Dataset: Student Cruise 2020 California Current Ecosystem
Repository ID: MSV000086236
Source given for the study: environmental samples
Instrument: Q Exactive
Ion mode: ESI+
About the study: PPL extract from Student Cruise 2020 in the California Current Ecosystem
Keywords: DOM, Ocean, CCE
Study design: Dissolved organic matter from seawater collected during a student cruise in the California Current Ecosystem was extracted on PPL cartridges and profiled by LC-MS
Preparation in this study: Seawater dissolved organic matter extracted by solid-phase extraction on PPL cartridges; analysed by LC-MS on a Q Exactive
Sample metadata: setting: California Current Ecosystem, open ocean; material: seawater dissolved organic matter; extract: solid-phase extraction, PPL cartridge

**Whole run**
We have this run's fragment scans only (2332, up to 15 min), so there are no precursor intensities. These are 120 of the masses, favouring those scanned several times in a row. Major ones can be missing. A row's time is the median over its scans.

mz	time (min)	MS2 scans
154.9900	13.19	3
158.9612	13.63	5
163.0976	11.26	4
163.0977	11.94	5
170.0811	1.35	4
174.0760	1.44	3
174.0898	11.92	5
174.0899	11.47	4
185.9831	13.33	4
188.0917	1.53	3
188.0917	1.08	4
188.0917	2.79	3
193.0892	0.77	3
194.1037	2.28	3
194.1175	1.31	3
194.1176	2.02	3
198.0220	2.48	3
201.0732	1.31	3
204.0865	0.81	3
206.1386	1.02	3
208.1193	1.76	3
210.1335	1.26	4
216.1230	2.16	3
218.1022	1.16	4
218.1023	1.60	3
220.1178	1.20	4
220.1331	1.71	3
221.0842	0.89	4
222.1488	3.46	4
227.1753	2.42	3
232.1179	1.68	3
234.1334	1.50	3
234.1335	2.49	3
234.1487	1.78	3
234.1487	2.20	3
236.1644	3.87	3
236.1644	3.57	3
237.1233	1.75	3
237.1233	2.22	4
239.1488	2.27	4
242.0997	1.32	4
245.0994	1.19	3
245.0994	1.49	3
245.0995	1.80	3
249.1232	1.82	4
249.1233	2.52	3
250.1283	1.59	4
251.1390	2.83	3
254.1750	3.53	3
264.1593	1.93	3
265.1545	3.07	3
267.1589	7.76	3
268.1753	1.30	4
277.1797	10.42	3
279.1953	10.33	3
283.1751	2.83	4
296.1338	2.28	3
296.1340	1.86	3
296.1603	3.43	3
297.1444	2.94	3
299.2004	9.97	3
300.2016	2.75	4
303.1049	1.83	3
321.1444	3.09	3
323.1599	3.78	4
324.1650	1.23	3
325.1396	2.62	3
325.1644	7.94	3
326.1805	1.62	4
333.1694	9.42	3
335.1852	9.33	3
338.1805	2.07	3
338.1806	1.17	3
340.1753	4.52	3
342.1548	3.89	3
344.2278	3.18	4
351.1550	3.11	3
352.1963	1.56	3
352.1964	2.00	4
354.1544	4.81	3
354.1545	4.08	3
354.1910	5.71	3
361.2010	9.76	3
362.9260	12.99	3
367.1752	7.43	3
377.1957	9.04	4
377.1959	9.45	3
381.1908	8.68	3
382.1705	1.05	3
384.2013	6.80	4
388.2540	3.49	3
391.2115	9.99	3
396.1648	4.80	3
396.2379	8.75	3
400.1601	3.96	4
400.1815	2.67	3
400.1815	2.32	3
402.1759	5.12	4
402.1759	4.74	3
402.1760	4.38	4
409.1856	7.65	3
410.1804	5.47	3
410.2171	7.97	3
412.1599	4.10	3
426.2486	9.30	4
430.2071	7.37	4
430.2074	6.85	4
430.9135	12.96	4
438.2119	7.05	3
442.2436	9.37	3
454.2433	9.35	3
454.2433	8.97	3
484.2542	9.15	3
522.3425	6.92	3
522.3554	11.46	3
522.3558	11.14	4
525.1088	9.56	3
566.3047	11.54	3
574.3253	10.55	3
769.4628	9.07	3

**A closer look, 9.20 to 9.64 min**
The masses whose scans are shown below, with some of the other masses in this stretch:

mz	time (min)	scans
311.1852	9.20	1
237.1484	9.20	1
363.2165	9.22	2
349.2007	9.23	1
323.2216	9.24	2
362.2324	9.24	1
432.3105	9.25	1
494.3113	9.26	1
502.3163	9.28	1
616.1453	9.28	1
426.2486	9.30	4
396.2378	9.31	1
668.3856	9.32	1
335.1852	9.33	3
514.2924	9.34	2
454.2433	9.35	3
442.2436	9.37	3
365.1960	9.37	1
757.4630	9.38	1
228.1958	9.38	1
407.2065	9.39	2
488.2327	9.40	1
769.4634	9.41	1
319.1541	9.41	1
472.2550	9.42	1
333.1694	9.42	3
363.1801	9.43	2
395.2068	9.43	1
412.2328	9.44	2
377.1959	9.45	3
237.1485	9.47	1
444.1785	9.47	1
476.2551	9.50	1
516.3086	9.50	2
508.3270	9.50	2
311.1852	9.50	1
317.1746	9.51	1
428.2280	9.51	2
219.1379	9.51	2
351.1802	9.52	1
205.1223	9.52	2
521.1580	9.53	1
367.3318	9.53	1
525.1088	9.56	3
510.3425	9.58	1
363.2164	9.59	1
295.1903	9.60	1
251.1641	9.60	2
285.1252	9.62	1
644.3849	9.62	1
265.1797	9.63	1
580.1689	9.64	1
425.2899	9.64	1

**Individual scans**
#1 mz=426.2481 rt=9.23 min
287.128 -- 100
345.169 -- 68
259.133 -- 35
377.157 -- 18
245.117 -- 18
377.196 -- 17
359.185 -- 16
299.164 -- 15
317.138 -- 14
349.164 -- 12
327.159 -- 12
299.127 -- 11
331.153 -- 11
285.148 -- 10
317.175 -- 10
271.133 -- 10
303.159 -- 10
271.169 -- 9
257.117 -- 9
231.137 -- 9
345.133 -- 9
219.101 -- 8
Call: Likely formula C22H32O7 ([M+NH4]+, ion C22H36NO7+). Some main peaks are unassigned, so the spectrum may be mixed.

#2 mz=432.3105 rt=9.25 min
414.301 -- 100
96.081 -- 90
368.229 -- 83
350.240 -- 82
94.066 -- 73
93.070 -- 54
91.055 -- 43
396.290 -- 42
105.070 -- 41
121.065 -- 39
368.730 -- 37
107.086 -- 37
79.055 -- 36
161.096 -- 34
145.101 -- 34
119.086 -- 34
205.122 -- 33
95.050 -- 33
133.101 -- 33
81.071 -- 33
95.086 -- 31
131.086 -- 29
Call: Tentative composition C26H42NO4+. (p = 0.82).
Peaks: 414.301: C26H40NO3+ (loss of H2O); 396.290: C26H38NO2+ (loss of 2 H2O); 205.122: C13H17O2+; 161.096: C11H13O+; 145.101: C11H13+; 133.101: C10H13+; 131.086: C10H11+; 121.065: C8H9O+; 119.086: C9H11+; 107.086: C8H11+; 105.070: C8H9+; 96.081: C6H10N+; 95.086: C7H11+; 95.050: C6H7O+; 94.066: C6H8N+; 93.070: C7H9+; 91.055: C7H7+; 81.071: C6H9+; 79.055: C6H7+

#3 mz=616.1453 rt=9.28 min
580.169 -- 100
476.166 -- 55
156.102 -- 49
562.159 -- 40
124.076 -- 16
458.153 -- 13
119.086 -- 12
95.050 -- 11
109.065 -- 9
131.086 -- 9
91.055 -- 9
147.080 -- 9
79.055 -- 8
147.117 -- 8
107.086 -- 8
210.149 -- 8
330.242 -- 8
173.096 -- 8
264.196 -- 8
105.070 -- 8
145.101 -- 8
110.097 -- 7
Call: Mass differences fit HCl to 580.169. Low-mass fragments fit 156.102 C8H14NO2+, 147.117 C11H15+, 145.101 C11H13+, 131.086 C10H11+, 124.076 C7H10NO+, 119.086 C9H11+, 110.097 C7H12N+, 109.065 C7H9O+, 107.086 C8H11+, 105.070 C8H9+, 95.050 C6H7O+, 91.055 C7H7+, 79.055 C6H7+.

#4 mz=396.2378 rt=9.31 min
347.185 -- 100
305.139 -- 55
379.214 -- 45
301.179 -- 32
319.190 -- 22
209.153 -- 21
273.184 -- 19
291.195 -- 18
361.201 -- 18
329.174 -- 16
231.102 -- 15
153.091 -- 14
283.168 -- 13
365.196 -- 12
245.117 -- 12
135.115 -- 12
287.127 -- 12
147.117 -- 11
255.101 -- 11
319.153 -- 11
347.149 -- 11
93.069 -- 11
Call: Likely formula C21H30O6 ([M+NH4]+, ion C21H34NO6+).

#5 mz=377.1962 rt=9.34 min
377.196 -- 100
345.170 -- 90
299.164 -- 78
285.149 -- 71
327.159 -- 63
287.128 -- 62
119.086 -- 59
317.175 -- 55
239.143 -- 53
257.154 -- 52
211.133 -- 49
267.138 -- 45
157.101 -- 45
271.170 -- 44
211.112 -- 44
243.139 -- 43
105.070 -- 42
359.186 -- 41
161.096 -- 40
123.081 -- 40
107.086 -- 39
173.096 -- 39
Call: Ion formula C21H29O6+; adduct and structure open. (p = 1.00).
Peaks: 377.196: C21H29O6+ precursor; 359.186: C21H27O5+ (loss of H2O); 345.170: C20H25O5+ (loss of CH4O); 327.159: C20H23O4+; 317.175: C19H25O4+ (loss of C2H4O2); 299.164: C19H23O3+ (loss of C2H6O3); 287.128: C17H19O4+ (loss of C4H10O2); 285.149: C18H21O3+ (loss of C3H8O3); 271.170: C18H23O2+; 267.138: C18H19O2+; 257.154: C17H21O2+; 243.139: C16H19O2+; 239.143: C17H19O+; 211.133: C12H19O3+; 211.112: C15H15O+; 173.096: C12H13O+; 161.096: C11H13O+; 157.101: C12H13+; 123.081: C8H11O+; 119.086: C9H11+; 107.086: C8H11+; 105.070: C8H9+

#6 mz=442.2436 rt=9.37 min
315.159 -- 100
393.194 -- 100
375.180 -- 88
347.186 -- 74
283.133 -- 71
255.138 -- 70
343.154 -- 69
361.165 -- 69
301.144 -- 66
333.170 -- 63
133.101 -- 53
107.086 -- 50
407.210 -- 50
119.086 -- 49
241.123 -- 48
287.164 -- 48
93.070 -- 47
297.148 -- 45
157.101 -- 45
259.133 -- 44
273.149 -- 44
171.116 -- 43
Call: Likely formula C22H32O8 ([M+NH4]+, ion C22H36NO8+). (p = 0.97).
Peaks: 375.180: C21H27O6+; 361.165: C20H25O6+; 347.186: C20H27O5+; 343.154: C20H23O5+; 333.170: C19H25O5+; 315.159: C19H23O4+; 297.148: C19H21O3+; 241.123: C16H17O2+; 171.116: C13H15+; 157.101: C12H13+; 133.101: C10H13+; 119.086: C9H11+; 107.086: C8H11+; 93.070: C7H9+

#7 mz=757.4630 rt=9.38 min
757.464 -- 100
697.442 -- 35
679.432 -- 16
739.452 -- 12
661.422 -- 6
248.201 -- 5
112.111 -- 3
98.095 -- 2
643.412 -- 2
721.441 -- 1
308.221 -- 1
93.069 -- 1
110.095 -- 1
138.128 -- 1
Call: Likely formula C42H64N2O10 ([M+H]+, ion C42H65N2O10+). (p = 0.72).
Chance of each structure for C42H64N2O10 [M+H]+: CNCCNCC1(O)C2OC(=O)C=C2C2C(CC3(O)C2(C)CCC2C3(O)CC3CC(C(C)C4CCCC4)CCC4C(O)CCC2(C=O)C34OC(C)=O)C1O (in silico) (5%); CNCCNCC1(O)C2OC(=O)C=C2C2C(CC3(OC(C)=O)C2(C)CCC2C3(O)CC3CC(C(C)C4CCCC4)CCC4C(O)CCC2(C=O)C34O)C1O (in silico) (3%); CNCCNCC1(O)C2OC(=O)C=C2C2C(CC3(O)C2(C)CCC2C3(O)CC3CC(C(C)C4CCCC4)CCC4C(OC(C)=O)CCC2(C=O)C34O)C1O (in silico) (3%); not listed (89%)
Peaks: 757.464: C42H65N2O10+ precursor; 739.452: C42H63N2O9+ (loss of H2O); 697.442: C40H61N2O8+ (loss of C2H4O2); 661.422: C40H57N2O6+; 643.412: C40H55N2O5+; 248.201: C16H26NO+

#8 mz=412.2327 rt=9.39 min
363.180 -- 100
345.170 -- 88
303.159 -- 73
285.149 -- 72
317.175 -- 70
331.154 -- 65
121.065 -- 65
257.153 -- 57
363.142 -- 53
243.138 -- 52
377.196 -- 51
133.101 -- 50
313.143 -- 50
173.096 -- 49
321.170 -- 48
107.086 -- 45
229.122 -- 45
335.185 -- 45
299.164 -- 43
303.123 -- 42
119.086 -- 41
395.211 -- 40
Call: Likely formula C21H30O7 ([M+NH4]+, ion C21H34NO7+). (p = 0.96).
Peaks: 377.196: C21H29O6+ (loss of H2O + NH3); 363.180: C20H27O6+; 345.170: C20H25O5+; 335.185: C19H27O5+ (loss of C2H7NO2); 331.154: C19H23O5+; 321.170: C18H25O5+ (loss of C3H9NO2); 317.175: C19H25O4+; 313.143: C19H21O4+; 303.159: C18H23O4+; 299.164: C19H23O3+; 285.149: C18H21O3+; 173.096: C12H13O+; 133.101: C10H13+; 121.065: C8H9O+; 119.086: C9H11+; 107.086: C8H11+

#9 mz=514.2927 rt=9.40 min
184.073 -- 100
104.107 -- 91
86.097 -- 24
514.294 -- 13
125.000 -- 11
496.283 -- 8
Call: [M+H]+ of LPC 18:5, C26H44NO7P (rule-based lipid annotation).
Peaks: 514.294: C26H45NO7P+ precursor; 496.283: C26H43NO6P+ (loss of H2O); 184.073: C5H15NO4P+; 125.000: C2H6O4P+; 104.107: C5H14NO+; 86.097: C5H12N+

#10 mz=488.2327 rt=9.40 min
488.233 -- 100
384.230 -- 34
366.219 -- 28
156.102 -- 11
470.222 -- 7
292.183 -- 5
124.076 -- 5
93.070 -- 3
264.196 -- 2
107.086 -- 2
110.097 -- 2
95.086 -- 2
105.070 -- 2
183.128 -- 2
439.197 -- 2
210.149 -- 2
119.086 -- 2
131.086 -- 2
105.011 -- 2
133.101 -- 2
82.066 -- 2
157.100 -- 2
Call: Formula candidates: C23H40NO6P2+, score 0.78. The first would be C23H39NO6P2 as [M+H]+. Under C23H40NO6P2+: assigned ions: 470.222 C23H38NO5P2+, 366.219 C20H33NO3P+, 264.196 C16H26NO2+, 210.149 C12H20NO2+, 156.102 C8H14NO2+, 133.101 C10H13+, 131.086 C10H11+, 124.076 C7H10NO+, 119.086 C9H11+, 110.097 C7H12N+, 107.086 C8H11+, 105.070 C8H9+, 95.086 C7H11+, 93.070 C7H9+, 82.066 C5H8N+.

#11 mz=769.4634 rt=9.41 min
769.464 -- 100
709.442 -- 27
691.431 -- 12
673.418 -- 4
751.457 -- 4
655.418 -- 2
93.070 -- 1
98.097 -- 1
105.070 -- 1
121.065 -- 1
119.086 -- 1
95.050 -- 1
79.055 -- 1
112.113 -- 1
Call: Mass differences fit H2O to 751.457. Low-mass fragments fit 93.070 C7H9+.

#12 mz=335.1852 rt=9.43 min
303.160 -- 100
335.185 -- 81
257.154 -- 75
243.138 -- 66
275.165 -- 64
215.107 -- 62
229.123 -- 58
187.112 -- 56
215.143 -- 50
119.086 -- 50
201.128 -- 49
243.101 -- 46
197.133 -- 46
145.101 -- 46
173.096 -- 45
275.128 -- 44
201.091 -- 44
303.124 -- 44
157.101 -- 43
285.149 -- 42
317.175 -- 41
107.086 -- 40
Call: Ion formula C19H27O5+; adduct and structure open. (p = 1.00).
Peaks: 335.185: C19H27O5+ precursor; 317.175: C19H25O4+ (loss of H2O); 303.160: C18H23O4+ (loss of CH4O); 285.149: C18H21O3+; 275.165: C17H23O3+ (loss of C2H4O2); 275.128: C16H19O4+ (loss of C3H8O); 257.154: C17H21O2+ (loss of C2H6O3); 243.138: C16H19O2+ (loss of C3H8O3); 229.123: C15H17O2+; 215.143: C15H19O+; 215.107: C14H15O2+; 201.128: C14H17O+; 201.091: C13H13O2+; 197.133: C15H17+; 187.112: C13H15O+; 173.096: C12H13O+; 157.101: C12H13+; 145.101: C11H13+; 119.086: C9H11+; 107.086: C8H11+

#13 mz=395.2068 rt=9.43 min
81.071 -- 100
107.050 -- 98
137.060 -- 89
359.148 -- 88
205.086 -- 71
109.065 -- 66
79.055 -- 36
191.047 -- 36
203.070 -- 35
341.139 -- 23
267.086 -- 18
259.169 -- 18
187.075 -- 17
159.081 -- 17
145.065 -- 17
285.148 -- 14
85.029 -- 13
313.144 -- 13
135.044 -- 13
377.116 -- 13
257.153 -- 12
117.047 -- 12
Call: Comes out with scan 8, and together they fit one molecule, C21H30O7, as [M+NH4]+ there and [M+H]+ here. The ion is then C21H31O7+.
Peaks: 313.144: C19H21O4+; 285.148: C18H21O3+; 259.169: C17H23O2+; 205.086: C12H13O3+; 203.070: C12H11O3+; 187.075: C12H11O2+; 159.081: C11H11O+; 145.065: C10H9O+; 137.060: C8H9O2+; 135.044: C8H7O2+; 109.065: C7H9O+; 107.050: C7H7O+; 85.029: C4H5O2+; 81.071: C6H9+; 79.055: C6H7+

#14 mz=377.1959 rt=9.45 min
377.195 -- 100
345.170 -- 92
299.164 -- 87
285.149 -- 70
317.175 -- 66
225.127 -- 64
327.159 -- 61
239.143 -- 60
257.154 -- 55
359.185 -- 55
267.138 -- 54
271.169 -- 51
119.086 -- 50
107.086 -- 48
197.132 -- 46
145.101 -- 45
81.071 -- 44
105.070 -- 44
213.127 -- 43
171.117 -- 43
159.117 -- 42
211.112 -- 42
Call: Comes out with scan 8, and together they fit one molecule, C21H30O7, as [M+NH4]+ there and [M+H-H2O]+ here. The ion is then C21H29O6+.
Peaks: 377.195: C21H29O6+ precursor; 359.185: C21H27O5+ (loss of H2O); 345.170: C20H25O5+ (loss of CH4O); 327.159: C20H23O4+; 317.175: C19H25O4+ (loss of C2H4O2); 299.164: C19H23O3+ (loss of C2H6O3); 285.149: C18H21O3+ (loss of C3H8O3); 271.169: C18H23O2+; 267.138: C18H19O2+; 257.154: C17H21O2+; 239.143: C17H19O+; 225.127: C16H17O+; 213.127: C15H17O+; 211.112: C15H15O+; 197.132: C15H17+; 171.117: C13H15+; 159.117: C12H15+; 145.101: C11H13+; 119.086: C9H11+; 107.086: C8H11+; 105.070: C8H9+; 81.071: C6H9+

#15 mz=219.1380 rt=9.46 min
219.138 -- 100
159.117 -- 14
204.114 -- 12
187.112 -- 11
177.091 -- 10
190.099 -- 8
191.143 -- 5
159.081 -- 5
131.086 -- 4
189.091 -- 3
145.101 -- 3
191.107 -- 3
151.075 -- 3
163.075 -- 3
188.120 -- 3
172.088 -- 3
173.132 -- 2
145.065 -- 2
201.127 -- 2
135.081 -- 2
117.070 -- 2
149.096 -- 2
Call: Ion formula C14H19O2+; adduct and structure open. (p = 1.00).
Peaks: 219.138: C14H19O2+ precursor; 204.114: C13H16O2+•; 201.127: C14H17O+ (loss of H2O); 191.143: C13H19O+ (loss of CO); 191.107: C12H15O2+ (loss of C2H4); 190.099: C12H14O2+•; 189.091: C12H13O2+ (loss of C2H6); 188.120: C13H16O+•; 187.112: C13H15O+ (loss of CH4O); 177.091: C11H13O2+ (loss of C3H6); 173.132: C13H17+ (loss of CH2O2); 172.088: C12H12O+•; 163.075: C10H11O2+ (loss of C4H8); 159.117: C12H15+ (loss of C2H4O2); 159.081: C11H11O+ (loss of C3H8O); 151.075: C9H11O2+ (loss of C5H8); 149.096: C10H13O+ (loss of C4H6O); 145.101: C11H13+ (loss of C3H6O2); 145.065: C10H9O+ (loss of C4H10O); 135.081: C9H11O+ (loss of C5H8O); 131.086: C10H11+ (loss of C4H8O2); 117.070: C9H9+

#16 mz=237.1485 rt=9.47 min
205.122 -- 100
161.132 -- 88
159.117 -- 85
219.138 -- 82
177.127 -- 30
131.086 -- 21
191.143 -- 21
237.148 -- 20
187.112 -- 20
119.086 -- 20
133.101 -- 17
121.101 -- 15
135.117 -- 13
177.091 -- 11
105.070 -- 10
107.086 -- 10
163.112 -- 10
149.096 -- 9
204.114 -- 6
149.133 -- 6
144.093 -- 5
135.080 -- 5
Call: Likely formula C14H20O3 ([M+H]+, ion C14H21O3+). (p = 0.90).
Peaks: 237.148: C14H21O3+ precursor; 219.138: C14H19O2+ (loss of H2O); 205.122: C13H17O2+ (loss of CH4O); 191.143: C13H19O+ (loss of CH2O2); 187.112: C13H15O+; 177.127: C12H17O+ (loss of C2H4O2); 177.091: C11H13O2+ (loss of C3H8O); 163.112: C11H15O+ (loss of C3H6O2); 161.132: C12H17+ (loss of C2H4O3); 159.117: C12H15+ (loss of C2H6O3); 149.133: C11H17+ (loss of C3H4O3); 149.096: C10H13O+ (loss of C4H8O2); 135.117: C10H15+; 135.080: C9H11O+; 133.101: C10H13+; 131.086: C10H11+; 121.101: C9H13+; 119.086: C9H11+; 107.086: C8H11+; 105.070: C8H9+

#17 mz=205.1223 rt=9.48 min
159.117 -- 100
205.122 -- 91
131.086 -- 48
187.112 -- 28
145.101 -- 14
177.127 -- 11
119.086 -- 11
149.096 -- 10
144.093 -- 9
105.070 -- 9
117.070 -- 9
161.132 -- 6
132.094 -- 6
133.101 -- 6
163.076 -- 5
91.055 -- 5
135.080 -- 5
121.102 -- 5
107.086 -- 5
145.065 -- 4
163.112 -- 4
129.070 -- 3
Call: Ion formula C13H17O2+; adduct and structure open. (p = 1.00).
Peaks: 205.122: C13H17O2+ precursor; 187.112: C13H15O+ (loss of H2O); 177.127: C12H17O+ (loss of CO); 163.112: C11H15O+ (loss of C2H2O); 163.076: C10H11O2+ (loss of C3H6); 161.132: C12H17+ (loss of CO2); 159.117: C12H15+ (loss of CH2O2); 149.096: C10H13O+ (loss of C3H4O); 145.101: C11H13+ (loss of C2H4O2); 145.065: C10H9O+ (loss of C3H8O); 135.080: C9H11O+ (loss of C4H6O); 133.101: C10H13+ (loss of C3H4O2); 131.086: C10H11+ (loss of C3H6O2); 121.102: C9H13+ (loss of C4H4O2); 119.086: C9H11+ (loss of C4H6O2); 117.070: C9H9+ (loss of C4H8O2); 107.086: C8H11+ (loss of C5H6O2); 105.070: C8H9+; 91.055: C7H7+

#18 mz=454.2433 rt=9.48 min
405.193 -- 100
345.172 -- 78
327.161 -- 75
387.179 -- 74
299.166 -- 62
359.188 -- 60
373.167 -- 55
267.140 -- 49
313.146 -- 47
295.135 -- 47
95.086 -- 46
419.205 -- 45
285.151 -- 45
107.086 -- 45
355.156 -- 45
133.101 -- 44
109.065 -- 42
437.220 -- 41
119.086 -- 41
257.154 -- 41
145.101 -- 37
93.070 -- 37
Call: Likely formula C23H32O8 ([M+NH4]+, ion C23H36NO8+). (p = 0.97).
Peaks: 437.220: C23H33O8+ (loss of NH3); 405.193: C22H29O7+; 373.167: C21H25O6+; 359.188: C21H27O5+; 355.156: C21H23O5+; 257.154: C17H21O2+; 145.101: C11H13+; 133.101: C10H13+; 119.086: C9H11+; 109.065: C7H9O+; 107.086: C8H11+; 95.086: C7H11+; 93.070: C7H9+

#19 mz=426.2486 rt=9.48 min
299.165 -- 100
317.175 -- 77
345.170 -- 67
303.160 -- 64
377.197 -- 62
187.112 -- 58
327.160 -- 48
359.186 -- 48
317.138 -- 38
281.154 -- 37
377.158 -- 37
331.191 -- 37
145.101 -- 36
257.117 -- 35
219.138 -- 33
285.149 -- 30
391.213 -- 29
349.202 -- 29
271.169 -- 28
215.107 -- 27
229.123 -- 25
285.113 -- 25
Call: Likely formula C22H32O7 ([M+NH4]+, ion C22H36NO7+). (p = 0.99).
Peaks: 391.213: C22H31O6+ (loss of H2O + NH3); 377.197: C21H29O6+; 359.186: C21H27O5+; 349.202: C20H29O5+ (loss of C2H7NO2); 345.170: C20H25O5+; 331.191: C20H27O4+; 327.160: C20H23O4+; 317.175: C19H25O4+; 299.165: C19H23O3+; 281.154: C19H21O2+; 229.123: C15H17O2+; 219.138: C14H19O2+; 215.107: C14H15O2+; 187.112: C13H15O+; 145.101: C11H13+

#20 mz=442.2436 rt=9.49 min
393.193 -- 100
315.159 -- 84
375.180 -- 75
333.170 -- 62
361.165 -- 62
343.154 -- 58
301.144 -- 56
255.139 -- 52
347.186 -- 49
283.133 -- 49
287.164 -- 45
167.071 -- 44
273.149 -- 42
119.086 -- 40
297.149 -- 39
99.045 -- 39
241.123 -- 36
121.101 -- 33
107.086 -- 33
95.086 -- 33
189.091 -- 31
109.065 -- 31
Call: Likely formula C22H32O8 ([M+NH4]+, ion C22H36NO8+). (p = 0.94).
Peaks: 393.193: C21H29O7+; 375.180: C21H27O6+; 361.165: C20H25O6+; 347.186: C20H27O5+; 343.154: C20H23O5+; 333.170: C19H25O5+; 315.159: C19H23O4+; 297.149: C19H21O3+; 241.123: C16H17O2+; 189.091: C12H13O2+; 167.071: C9H11O3+; 121.101: C9H13+; 119.086: C9H11+; 109.065: C7H9O+; 107.086: C8H11+; 99.045: C5H7O2+; 95.086: C7H11+

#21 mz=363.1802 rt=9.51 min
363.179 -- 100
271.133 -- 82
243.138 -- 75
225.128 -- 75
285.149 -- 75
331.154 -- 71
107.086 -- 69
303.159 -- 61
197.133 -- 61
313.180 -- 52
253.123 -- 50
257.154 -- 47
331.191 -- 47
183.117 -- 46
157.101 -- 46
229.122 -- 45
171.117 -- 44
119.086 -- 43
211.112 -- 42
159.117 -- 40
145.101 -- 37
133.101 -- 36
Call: Ion formula C20H27O6+; adduct and structure open. (p = 1.00).
Peaks: 363.179: C20H27O6+ precursor; 331.154: C19H23O5+ (loss of CH4O); 303.159: C18H23O4+ (loss of C2H4O2); 285.149: C18H21O3+ (loss of C2H6O3); 271.133: C17H19O3+ (loss of C3H8O3); 257.154: C17H21O2+; 253.123: C17H17O2+; 243.138: C16H19O2+; 229.122: C15H17O2+; 225.128: C16H17O+; 211.112: C15H15O+; 197.133: C15H17+; 183.117: C14H15+; 171.117: C13H15+; 159.117: C12H15+; 157.101: C12H13+; 145.101: C11H13+; 133.101: C10H13+; 119.086: C9H11+; 107.086: C8H11+

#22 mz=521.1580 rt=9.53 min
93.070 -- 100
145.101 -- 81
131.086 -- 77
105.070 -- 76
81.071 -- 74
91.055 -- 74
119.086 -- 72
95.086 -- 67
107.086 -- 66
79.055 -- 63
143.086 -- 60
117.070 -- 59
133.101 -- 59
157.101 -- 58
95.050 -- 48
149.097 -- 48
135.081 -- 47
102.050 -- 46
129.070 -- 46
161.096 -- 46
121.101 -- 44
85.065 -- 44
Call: Low-mass fragments fit 157.101 C12H13+, 149.097 C10H13O+, 145.101 C11H13+, 143.086 C11H11+, 135.081 C9H11O+, 133.101 C10H13+, 131.086 C10H11+, 129.070 C10H9+, 121.101 C9H13+, 119.086 C9H11+, 117.070 C9H9+, 107.086 C8H11+, 105.070 C8H9+, 95.086 C7H11+, 95.050 C6H7O+, 93.070 C7H9+, 91.055 C7H7+, 85.065 C5H9O+, 81.071 C6H9+, 79.055 C6H7+. Commonly read as 91.055 (benzyl or tropylium), though other structures fit. Formula candidates: C24H29N2O9S+, score 0.20; C32H25O7+, score 0.13. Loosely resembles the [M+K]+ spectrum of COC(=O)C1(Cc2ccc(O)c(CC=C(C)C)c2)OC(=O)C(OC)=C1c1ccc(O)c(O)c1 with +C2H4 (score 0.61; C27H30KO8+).

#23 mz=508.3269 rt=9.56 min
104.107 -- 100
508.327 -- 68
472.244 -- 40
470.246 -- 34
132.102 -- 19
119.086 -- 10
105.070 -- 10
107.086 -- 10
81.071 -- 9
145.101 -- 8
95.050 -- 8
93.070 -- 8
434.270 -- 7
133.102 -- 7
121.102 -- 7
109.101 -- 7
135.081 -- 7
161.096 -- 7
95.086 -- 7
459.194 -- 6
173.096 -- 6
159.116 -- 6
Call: Tentative composition C28H46NO7+. This scan alone may not settle the call. (p = 0.74).
Peaks: 508.327: C28H46NO7+ precursor; 173.096: C12H13O+; 161.096: C11H13O+; 159.116: C12H15+; 145.101: C11H13+; 135.081: C9H11O+; 133.102: C10H13+; 132.102: C6H14NO2+; 121.102: C9H13+; 119.086: C9H11+; 109.101: C8H13+; 107.086: C8H11+; 105.070: C8H9+; 104.107: C5H14NO+; 95.086: C7H11+; 95.050: C6H7O+; 93.070: C7H9+; 81.071: C6H9+

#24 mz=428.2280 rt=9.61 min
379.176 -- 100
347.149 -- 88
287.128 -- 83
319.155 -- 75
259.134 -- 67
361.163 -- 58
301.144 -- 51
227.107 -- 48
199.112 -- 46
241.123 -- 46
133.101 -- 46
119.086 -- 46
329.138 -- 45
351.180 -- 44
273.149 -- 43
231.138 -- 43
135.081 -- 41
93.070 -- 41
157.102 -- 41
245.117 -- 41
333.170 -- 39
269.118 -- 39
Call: Likely formula C21H30O8 ([M+NH4]+, ion C21H34NO8+). (p = 0.97).
Peaks: 379.176: C20H27O7+; 351.180: C19H27O6+ (loss of C2H7NO2); 347.149: C19H23O6+; 333.170: C19H25O5+; 329.138: C19H21O5+; 319.155: C18H23O5+; 301.144: C18H21O4+; 227.107: C15H15O2+; 199.112: C14H15O+; 157.102: C12H13+; 135.081: C9H11O+; 133.101: C10H13+; 119.086: C9H11+; 93.070: C7H9+

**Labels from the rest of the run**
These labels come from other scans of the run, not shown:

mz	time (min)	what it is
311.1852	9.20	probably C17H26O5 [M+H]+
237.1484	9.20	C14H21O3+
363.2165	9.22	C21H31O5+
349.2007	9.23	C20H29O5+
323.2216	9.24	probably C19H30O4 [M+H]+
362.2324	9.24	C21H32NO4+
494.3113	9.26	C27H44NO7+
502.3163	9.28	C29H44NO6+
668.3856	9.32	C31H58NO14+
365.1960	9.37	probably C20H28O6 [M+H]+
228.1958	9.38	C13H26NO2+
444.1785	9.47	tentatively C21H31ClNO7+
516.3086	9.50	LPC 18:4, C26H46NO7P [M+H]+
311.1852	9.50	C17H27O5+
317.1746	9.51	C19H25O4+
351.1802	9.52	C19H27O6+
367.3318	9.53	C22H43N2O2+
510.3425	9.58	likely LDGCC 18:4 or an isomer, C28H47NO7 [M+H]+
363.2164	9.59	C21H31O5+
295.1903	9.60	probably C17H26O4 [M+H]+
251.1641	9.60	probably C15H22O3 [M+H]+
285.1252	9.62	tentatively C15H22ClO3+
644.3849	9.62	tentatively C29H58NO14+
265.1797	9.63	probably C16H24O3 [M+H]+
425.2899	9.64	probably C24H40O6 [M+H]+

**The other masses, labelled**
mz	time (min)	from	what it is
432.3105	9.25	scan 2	tentatively C26H42NO4+
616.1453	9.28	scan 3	unknown
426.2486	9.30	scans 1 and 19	probably C22H32O7 [M+NH4]+ (the spectrum may be mixed)
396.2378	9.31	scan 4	probably C21H30O6 [M+NH4]+
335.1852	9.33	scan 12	C19H27O5+
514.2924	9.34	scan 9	LPC 18:5, C26H44NO7P [M+H]+
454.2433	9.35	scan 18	probably C23H32O8 [M+NH4]+
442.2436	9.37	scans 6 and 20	probably C22H32O8 [M+NH4]+
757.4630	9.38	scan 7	probably C42H64N2O10 [M+H]+
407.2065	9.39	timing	probably [M+H-H2O]+ of the molecule that gives 442.2436 (C22H32O8)
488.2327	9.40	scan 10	unknown
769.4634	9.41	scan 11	unknown
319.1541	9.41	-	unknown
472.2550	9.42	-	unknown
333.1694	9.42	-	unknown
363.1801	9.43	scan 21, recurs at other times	C20H27O6+ (perhaps background, or a peak's tail)
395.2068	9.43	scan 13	probably C21H30O7 [M+H]+
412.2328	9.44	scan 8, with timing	probably [M+NH4]+ of the molecule that gives 395.2068 (C21H30O7)
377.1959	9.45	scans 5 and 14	C21H29O6+
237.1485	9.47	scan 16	probably C14H20O3 [M+H]+
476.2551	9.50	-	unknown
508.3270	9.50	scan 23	tentatively C28H46NO7+
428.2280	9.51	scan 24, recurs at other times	probably C21H30O8 [M+NH4]+ (perhaps background, or a peak's tail)
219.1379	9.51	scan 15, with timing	probably [M+H-H2O]+ of the molecule that gives 237.1485 (C14H20O3)
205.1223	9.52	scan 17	C13H17O2+
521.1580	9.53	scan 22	unknown
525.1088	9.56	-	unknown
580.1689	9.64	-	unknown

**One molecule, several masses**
- At 9.37 min, 2 masses probably come from one molecule, C22H32O8: 442.2436 [M+NH4]+ and 407.2065 [M+H-H2O]+.
- At 9.43 min, 2 masses probably come from one molecule, C21H30O7: 395.2068 [M+H]+ and 412.2328 [M+NH4]+.
- At 9.47 min, 2 masses probably come from one molecule, C14H20O3: 237.1485 [M+H]+ and 219.1379 [M+H-H2O]+.